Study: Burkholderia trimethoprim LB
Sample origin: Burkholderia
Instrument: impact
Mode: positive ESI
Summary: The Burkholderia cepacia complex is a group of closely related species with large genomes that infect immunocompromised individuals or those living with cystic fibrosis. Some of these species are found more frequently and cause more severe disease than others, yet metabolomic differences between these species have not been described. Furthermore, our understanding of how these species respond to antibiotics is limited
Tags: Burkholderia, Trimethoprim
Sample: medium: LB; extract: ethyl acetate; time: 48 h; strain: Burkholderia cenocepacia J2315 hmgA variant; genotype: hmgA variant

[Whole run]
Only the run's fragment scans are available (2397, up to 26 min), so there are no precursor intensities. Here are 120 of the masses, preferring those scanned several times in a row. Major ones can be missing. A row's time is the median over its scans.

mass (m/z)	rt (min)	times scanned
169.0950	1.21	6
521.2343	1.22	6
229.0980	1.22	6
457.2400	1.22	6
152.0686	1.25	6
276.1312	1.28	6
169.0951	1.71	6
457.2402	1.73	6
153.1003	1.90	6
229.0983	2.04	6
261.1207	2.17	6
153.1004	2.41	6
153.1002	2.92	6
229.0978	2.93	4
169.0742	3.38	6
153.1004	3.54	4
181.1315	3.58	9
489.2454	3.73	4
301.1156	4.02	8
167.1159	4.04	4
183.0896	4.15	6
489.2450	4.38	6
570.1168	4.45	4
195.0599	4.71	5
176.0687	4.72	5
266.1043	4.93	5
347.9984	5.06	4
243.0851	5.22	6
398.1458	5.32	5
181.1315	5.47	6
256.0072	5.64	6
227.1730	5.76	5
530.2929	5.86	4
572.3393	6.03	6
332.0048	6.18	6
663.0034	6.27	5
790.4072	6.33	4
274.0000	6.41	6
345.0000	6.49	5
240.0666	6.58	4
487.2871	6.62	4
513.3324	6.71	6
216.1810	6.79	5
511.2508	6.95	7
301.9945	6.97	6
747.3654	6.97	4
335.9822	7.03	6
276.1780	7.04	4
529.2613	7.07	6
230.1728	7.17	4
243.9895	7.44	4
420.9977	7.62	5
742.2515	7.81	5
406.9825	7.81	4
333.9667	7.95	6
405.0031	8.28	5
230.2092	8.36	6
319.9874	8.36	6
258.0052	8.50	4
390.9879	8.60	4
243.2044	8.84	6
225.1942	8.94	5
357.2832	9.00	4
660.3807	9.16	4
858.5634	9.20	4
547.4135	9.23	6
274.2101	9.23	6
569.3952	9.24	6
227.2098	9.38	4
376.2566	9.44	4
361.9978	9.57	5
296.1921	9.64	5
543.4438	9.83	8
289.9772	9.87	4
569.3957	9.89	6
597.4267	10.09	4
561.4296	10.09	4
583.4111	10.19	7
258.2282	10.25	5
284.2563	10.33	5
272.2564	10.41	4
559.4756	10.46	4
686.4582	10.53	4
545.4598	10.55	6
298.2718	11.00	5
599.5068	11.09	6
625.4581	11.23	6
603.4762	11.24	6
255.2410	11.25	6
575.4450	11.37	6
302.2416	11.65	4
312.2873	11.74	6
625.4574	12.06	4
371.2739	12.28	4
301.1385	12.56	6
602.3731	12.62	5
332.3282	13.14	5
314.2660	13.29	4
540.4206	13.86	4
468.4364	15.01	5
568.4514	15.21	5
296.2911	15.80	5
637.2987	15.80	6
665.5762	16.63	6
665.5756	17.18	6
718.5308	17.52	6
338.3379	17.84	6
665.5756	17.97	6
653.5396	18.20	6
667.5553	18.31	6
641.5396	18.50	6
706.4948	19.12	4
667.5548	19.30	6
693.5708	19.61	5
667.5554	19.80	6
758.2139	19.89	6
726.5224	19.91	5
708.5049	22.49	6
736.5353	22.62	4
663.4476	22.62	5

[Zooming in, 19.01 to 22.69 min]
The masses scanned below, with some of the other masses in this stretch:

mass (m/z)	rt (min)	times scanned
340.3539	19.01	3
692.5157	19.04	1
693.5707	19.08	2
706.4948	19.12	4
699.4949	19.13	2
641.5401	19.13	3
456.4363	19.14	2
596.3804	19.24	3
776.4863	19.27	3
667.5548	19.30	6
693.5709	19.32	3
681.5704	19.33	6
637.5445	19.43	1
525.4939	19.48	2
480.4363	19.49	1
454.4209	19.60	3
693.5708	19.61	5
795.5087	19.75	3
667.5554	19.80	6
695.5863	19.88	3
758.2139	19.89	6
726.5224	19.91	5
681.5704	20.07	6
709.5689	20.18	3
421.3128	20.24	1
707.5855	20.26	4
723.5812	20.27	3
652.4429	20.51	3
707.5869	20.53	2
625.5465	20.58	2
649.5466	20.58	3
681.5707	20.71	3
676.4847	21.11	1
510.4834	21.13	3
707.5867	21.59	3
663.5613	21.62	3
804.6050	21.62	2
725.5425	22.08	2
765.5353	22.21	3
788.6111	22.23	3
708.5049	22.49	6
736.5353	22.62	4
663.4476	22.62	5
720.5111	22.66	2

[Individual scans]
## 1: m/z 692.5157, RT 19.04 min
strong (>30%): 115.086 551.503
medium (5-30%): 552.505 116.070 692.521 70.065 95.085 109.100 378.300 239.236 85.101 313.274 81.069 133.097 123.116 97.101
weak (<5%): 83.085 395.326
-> PE 32:0, C37H74NO8P, [M+H]+; phosphatidylethanolamine by its class-specific fragments.
Annotated peaks: 692.521 = precursor | 551.503 = C35H67O4+ | 395.326 = C21H48O4P+ | 378.300 = C23H40NO3+ | 313.274 = C19H37O3+ | 239.236 = C16H31O+ | 123.116 = C9H15+ | 116.070 = C5H10NO2+ | 109.100 = C8H13+ | 97.101 = C7H13+ | 95.085 = C7H11+ | 85.101 = C6H13+ | 83.085 = C6H11+ | 81.069 = C6H9+ | 70.065 = C4H8N+

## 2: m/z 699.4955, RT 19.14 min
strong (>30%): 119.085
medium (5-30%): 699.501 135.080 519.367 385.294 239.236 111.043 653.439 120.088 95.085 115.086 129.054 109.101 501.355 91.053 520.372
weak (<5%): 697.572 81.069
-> Fragments with one fitting formula: 119.085 C9H11+, 115.086 C5H11N2O+, 109.101 C8H13+, 95.085 C7H11+, 91.053 C7H7+.

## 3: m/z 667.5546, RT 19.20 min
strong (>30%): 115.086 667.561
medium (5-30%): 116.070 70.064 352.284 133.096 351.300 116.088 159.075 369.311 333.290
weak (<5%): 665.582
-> Ion C39H75N2O6+, likely [M+H]+ of C39H74N2O6; structure open. Confidence 0.88. Class: Carboxylic acids and derivatives.
Ranked candidates for C39H74N2O6 [M+H]+: CCCCCCC=CCCCCCCCC(O)CC(=O)OC(CCCCCCCCCCCCC)CC(=O)NC(CCCN)C(=O)O (in silico), p=0.11 | none of these, p=0.89
Annotated peaks: 667.561 = precursor | 369.311 = C21H41N2O3+ | 352.284 = C21H38NO3+ | 351.300 = C21H39N2O2+ | 333.290 = C21H37N2O+ | 159.075 = C6H11N2O3+ | 133.096 = C5H13N2O2+ | 116.070 = C5H10NO2+ | 115.086 = C5H11N2O+ | 70.064 = C4H8N+

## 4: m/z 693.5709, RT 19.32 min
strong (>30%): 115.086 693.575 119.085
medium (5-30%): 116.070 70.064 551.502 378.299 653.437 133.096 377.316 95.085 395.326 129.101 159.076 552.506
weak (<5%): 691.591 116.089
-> Ion C41H77N2O6+, likely [M+H]+ of C41H76N2O6; structure open. Confidence 0.88.
Annotated peaks: 693.575 = precursor | 551.502 = C35H67O4+ | 395.326 = C23H43N2O3+ | 378.299 = C23H40NO3+ | 377.316 = C23H41N2O2+ | 159.076 = C6H11N2O3+ | 133.096 = C5H13N2O2+ | 129.101 = C6H13N2O+ | 119.085 = C9H11+ | 116.070 = C5H10NO2+ | 115.086 = C5H11N2O+ | 95.085 = C7H11+ | 70.064 = C4H8N+

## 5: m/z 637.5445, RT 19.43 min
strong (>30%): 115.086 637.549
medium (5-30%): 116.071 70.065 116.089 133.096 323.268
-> Ion C38H73N2O5+, likely [M+H]+ of C38H72N2O5; structure open. Confidence 0.95. Class: Carboxylic acids and derivatives.
Ranked candidates for C38H72N2O5 [M+H]+: CCCCCCCCC=CCCCCCCCC(=O)OC(CCCCCCC)CCCCCCC(=O)NC(CCCN)C(=O)O, p=0.12 | CCCCCCC=CCCCCCCCC(=O)OC(CCCCCCCC)CCCCCCCC(=O)NC(CCCN)C(=O)O, p=0.04 | CCCCCCCCC=CCCCCCCCC(=O)OC(CCCCCCCCCCCC)CC(=O)NC(CCCN)C(=O)O (in silico), p=0.04 | CCCCCCCCC=CCCCCCCCCCC(=O)OC(CCCCCC)CCCCCC(=O)NC(CCCN)C(=O)O, p=0.03 | none of these, p=0.77
Annotated peaks: 637.549 = precursor | 323.268 = C19H35N2O2+ | 116.071 = C5H10NO2+ | 115.086 = C5H11N2O+ | 70.065 = C4H8N+

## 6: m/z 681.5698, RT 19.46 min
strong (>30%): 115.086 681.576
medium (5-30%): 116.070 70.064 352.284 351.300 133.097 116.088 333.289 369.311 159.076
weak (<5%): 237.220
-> Tentatively CCCCCCCCCCCCCC(CC(=O)NC(CCCN)C(=O)O)OC(=O)CC(O)CCCCCCCC1CC1CCCCCC or a related isomer (C40H76N2O6, [M+H]+). Confidence 0.53. Class: Carboxylic acids and derivatives.
Annotated peaks: 681.576 = precursor | 369.311 = C21H41N2O3+ | 352.284 = C21H38NO3+ | 351.300 = C21H39N2O2+ | 333.289 = C21H37N2O+ | 237.220 = C16H29O+ | 159.076 = C6H11N2O3+ | 133.097 = C5H13N2O2+ | 116.070 = C5H10NO2+ | 115.086 = C5H11N2O+ | 70.064 = C4H8N+

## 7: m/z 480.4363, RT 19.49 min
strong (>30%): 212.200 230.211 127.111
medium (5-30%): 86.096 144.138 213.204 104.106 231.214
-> Tentatively [6-[[(Z)-docos-13-enyl]amino]-6-oxohexyl] acetate, CCCCCCCCC=CCCCCCCCCCCCCNC(=O)CCCCCOC(C)=O or a related isomer (C30H57NO3, [M+H]+). Confidence 0.51.
Annotated peaks: 230.211 = C13H28NO2+ | 212.200 = C13H26NO+ | 144.138 = C8H18NO+ | 127.111 = C8H15O+ | 104.106 = C5H14NO+ | 86.096 = C5H12N+

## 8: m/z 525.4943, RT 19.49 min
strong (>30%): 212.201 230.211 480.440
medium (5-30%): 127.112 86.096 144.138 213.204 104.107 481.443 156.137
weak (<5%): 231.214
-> Mass differences fit C2H7N to 480.440. Candidate ion formulas, none certain: C32H65N2O3+ 0.88. The first would be C32H64N2O3 as [M+H]+. If C32H65N2O3+: fragment formulas: 480.440 C30H58NO3+, 230.211 C13H28NO2+, 212.201 C13H26NO+, 144.138 C8H18NO+, 127.112 C8H15O+, 104.107 C5H14NO+, 86.096 C5H12N+.

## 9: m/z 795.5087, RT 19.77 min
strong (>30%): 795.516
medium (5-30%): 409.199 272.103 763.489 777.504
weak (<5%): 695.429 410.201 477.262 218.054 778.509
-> Mass differences fit H2O to 777.504, CH4O to 763.489.

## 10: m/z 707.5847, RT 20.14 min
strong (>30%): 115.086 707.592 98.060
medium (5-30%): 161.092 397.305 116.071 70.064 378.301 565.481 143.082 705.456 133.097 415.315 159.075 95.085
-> Ion C42H79N2O6+, likely [M+H]+ of C42H78N2O6; structure open. Confidence 0.82. Class: Carboxylic acids and derivatives.
Annotated peaks: 707.592 = precursor | 565.481 = C35H65O5+ | 415.315 = C22H43N2O5+ | 397.305 = C22H41N2O4+ | 378.301 = C23H40NO3+ | 161.092 = C6H13N2O3+ | 143.082 = C6H11N2O2+ | 133.097 = C5H13N2O2+ | 116.071 = C5H10NO2+ | 115.086 = C5H11N2O+ | 98.060 = C5H8NO+ | 95.085 = C7H11+ | 70.064 = C4H8N+

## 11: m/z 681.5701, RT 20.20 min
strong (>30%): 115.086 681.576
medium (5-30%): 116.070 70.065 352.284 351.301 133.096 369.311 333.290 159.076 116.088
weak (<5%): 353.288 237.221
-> Tentatively CCCCCCCCCCCCCC(CC(=O)NC(CCCN)C(=O)O)OC(=O)CC(O)CCCCCCCC1CC1CCCCCC or a related isomer (C40H76N2O6, [M+H]+). Confidence 0.53. Class: Carboxylic acids and derivatives.
Annotated peaks: 681.576 = precursor | 369.311 = C21H41N2O3+ | 352.284 = C21H38NO3+ | 351.301 = C21H39N2O2+ | 333.290 = C21H37N2O+ | 237.221 = C16H29O+ | 159.076 = C6H11N2O3+ | 133.096 = C5H13N2O2+ | 116.070 = C5H10NO2+ | 115.086 = C5H11N2O+ | 70.065 = C4H8N+

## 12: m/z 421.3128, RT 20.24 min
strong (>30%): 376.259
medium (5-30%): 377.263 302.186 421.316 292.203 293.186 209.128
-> Mass differences fit C2H7N to 376.259. Candidate ion formulas, none certain: C23H41N4O3+ 0.21.

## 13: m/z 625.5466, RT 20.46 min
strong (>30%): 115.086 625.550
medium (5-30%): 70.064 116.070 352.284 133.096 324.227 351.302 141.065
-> Ion C37H73N2O5+, likely [M+H]+ of C37H72N2O5; structure open. Confidence 0.98. Class: Carboxylic acids and derivatives.
Ranked candidates for C37H72N2O5 [M+H]+: CCCCCCCCCCCCCCCC(=O)OC(CCCCCCCCCCCCC)CC(=O)NC(CCCN)C(=O)O, p=0.20 | CCCCCCCCCCCCCCCC(=O)OC(CCCCCCCC)CCCCCCC(=O)NC(CCCN)C(=O)O, p=0.05 | none of these, p=0.75
Annotated peaks: 625.550 = precursor | 352.284 = C21H38NO3+ | 351.302 = C21H39N2O2+ | 141.065 = C6H9N2O2+ | 116.070 = C5H10NO2+ | 115.086 = C5H11N2O+ | 70.064 = C4H8N+

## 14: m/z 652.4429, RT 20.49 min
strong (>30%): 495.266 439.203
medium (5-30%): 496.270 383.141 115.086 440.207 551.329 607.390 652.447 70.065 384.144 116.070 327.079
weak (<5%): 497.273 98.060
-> Fragments with one fitting formula: 116.070 C5H10NO2+, 115.086 C5H11N2O+, 70.065 C4H8N+.

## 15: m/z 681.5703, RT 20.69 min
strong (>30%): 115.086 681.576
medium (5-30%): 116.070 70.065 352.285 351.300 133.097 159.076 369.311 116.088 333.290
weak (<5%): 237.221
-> Tentatively CCCCCCCCCCCCCC(CC(=O)NC(CCCN)C(=O)O)OC(=O)CC(O)CCCCCCCC1CC1CCCCCC or a related isomer (C40H76N2O6, [M+H]+). Confidence 0.53. Class: Carboxylic acids and derivatives.
Annotated peaks: 681.576 = precursor | 369.311 = C21H41N2O3+ | 352.285 = C21H38NO3+ | 351.300 = C21H39N2O2+ | 333.290 = C21H37N2O+ | 237.221 = C16H29O+ | 159.076 = C6H11N2O3+ | 133.097 = C5H13N2O2+ | 116.070 = C5H10NO2+ | 115.086 = C5H11N2O+ | 70.065 = C4H8N+

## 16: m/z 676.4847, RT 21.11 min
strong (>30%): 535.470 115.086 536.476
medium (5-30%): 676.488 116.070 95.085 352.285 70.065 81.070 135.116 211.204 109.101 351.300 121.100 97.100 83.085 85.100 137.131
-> Fragments are those of a phosphatidylethanolamine. Mass fits PE 31:1, C36H70NO8P, as [M+H]+.
Annotated peaks: 676.488 = precursor | 535.470 = C34H63O4+ | 352.285 = C21H38NO3+ | 351.300 = C19H44O3P+ | 211.204 = C14H27O+ | 121.100 = C9H13+ | 116.070 = C5H10NO2+ | 109.101 = C8H13+ | 95.085 = C7H11+ | 83.085 = C6H11+ | 81.070 = C6H9+ | 70.065 = C4H8N+

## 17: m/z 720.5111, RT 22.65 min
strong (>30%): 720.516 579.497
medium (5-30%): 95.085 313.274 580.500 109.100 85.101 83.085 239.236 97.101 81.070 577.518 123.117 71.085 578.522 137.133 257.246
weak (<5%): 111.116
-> Level 3: related to PE 32:0, with +CO (+27.9949 Da). So [M+H]+ of C38H74NO9P. The link is tentative.
Annotated peaks: 720.516 = precursor | 579.497 = C36H67O5+ | 313.274 = C19H37O3+ | 239.236 = C16H31O+ | 137.133 = C10H17+ | 123.117 = C9H15+ | 111.116 = C8H15+ | 109.100 = C8H13+ | 97.101 = C7H13+ | 95.085 = C7H11+ | 85.101 = C6H13+ | 83.085 = C6H11+ | 81.070 = C6H9+ | 71.085 = C5H11+

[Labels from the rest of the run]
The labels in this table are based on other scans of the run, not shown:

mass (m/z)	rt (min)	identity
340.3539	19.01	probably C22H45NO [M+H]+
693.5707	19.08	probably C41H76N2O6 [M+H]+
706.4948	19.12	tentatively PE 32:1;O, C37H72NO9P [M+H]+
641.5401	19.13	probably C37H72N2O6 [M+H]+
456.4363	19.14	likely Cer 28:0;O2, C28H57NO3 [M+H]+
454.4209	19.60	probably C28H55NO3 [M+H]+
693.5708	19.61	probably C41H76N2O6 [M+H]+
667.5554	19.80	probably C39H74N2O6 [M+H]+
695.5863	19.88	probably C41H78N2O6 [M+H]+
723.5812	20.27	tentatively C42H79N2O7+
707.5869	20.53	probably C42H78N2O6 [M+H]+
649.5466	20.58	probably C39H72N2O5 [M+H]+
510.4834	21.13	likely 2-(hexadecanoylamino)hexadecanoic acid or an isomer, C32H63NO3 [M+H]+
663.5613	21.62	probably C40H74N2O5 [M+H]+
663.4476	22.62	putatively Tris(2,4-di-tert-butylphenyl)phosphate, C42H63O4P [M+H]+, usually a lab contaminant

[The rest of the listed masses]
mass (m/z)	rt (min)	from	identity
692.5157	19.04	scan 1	PE 32:0, C37H74NO8P [M+H]+
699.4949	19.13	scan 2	unlabelled
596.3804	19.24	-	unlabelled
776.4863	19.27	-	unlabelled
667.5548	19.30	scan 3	probably C39H74N2O6 [M+H]+
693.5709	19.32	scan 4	probably C41H76N2O6 [M+H]+
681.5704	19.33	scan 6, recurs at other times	tentatively CCCCCCCCCCCCCC(CC(=O)NC(CCCN)C(=O)O)OC(=O)CC(O)CCCCCCCC1CC1CCCCCC or an isomer, C40H76N2O6 [M+H]+ (perhaps background, or a peak's tail)
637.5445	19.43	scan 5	probably C38H72N2O5 [M+H]+
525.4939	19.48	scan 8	unlabelled
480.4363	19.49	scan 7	tentatively [6-[[(Z)-docos-13-enyl]amino]-6-oxohexyl] acetate or an isomer, C30H57NO3 [M+H]+
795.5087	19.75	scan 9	unlabelled
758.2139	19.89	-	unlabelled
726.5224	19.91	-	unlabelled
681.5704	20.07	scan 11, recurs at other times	tentatively CCCCCCCCCCCCCC(CC(=O)NC(CCCN)C(=O)O)OC(=O)CC(O)CCCCCCCC1CC1CCCCCC or an isomer, C40H76N2O6 [M+H]+ (perhaps background, or a peak's tail)
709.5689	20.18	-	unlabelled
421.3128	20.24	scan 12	unlabelled
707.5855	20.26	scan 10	probably C42H78N2O6 [M+H]+
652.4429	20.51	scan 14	unlabelled
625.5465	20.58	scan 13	probably C37H72N2O5 [M+H]+
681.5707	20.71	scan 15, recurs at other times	tentatively CCCCCCCCCCCCCC(CC(=O)NC(CCCN)C(=O)O)OC(=O)CC(O)CCCCCCCC1CC1CCCCCC or an isomer, C40H76N2O6 [M+H]+ (perhaps background, or a peak's tail)
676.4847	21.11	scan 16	PE 31:1, C36H70NO8P [M+H]+
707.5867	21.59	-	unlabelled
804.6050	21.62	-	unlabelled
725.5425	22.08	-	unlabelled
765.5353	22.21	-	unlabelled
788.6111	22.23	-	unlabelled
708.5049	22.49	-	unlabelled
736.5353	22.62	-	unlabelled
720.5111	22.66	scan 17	probably C38H74NO9P [M+H]+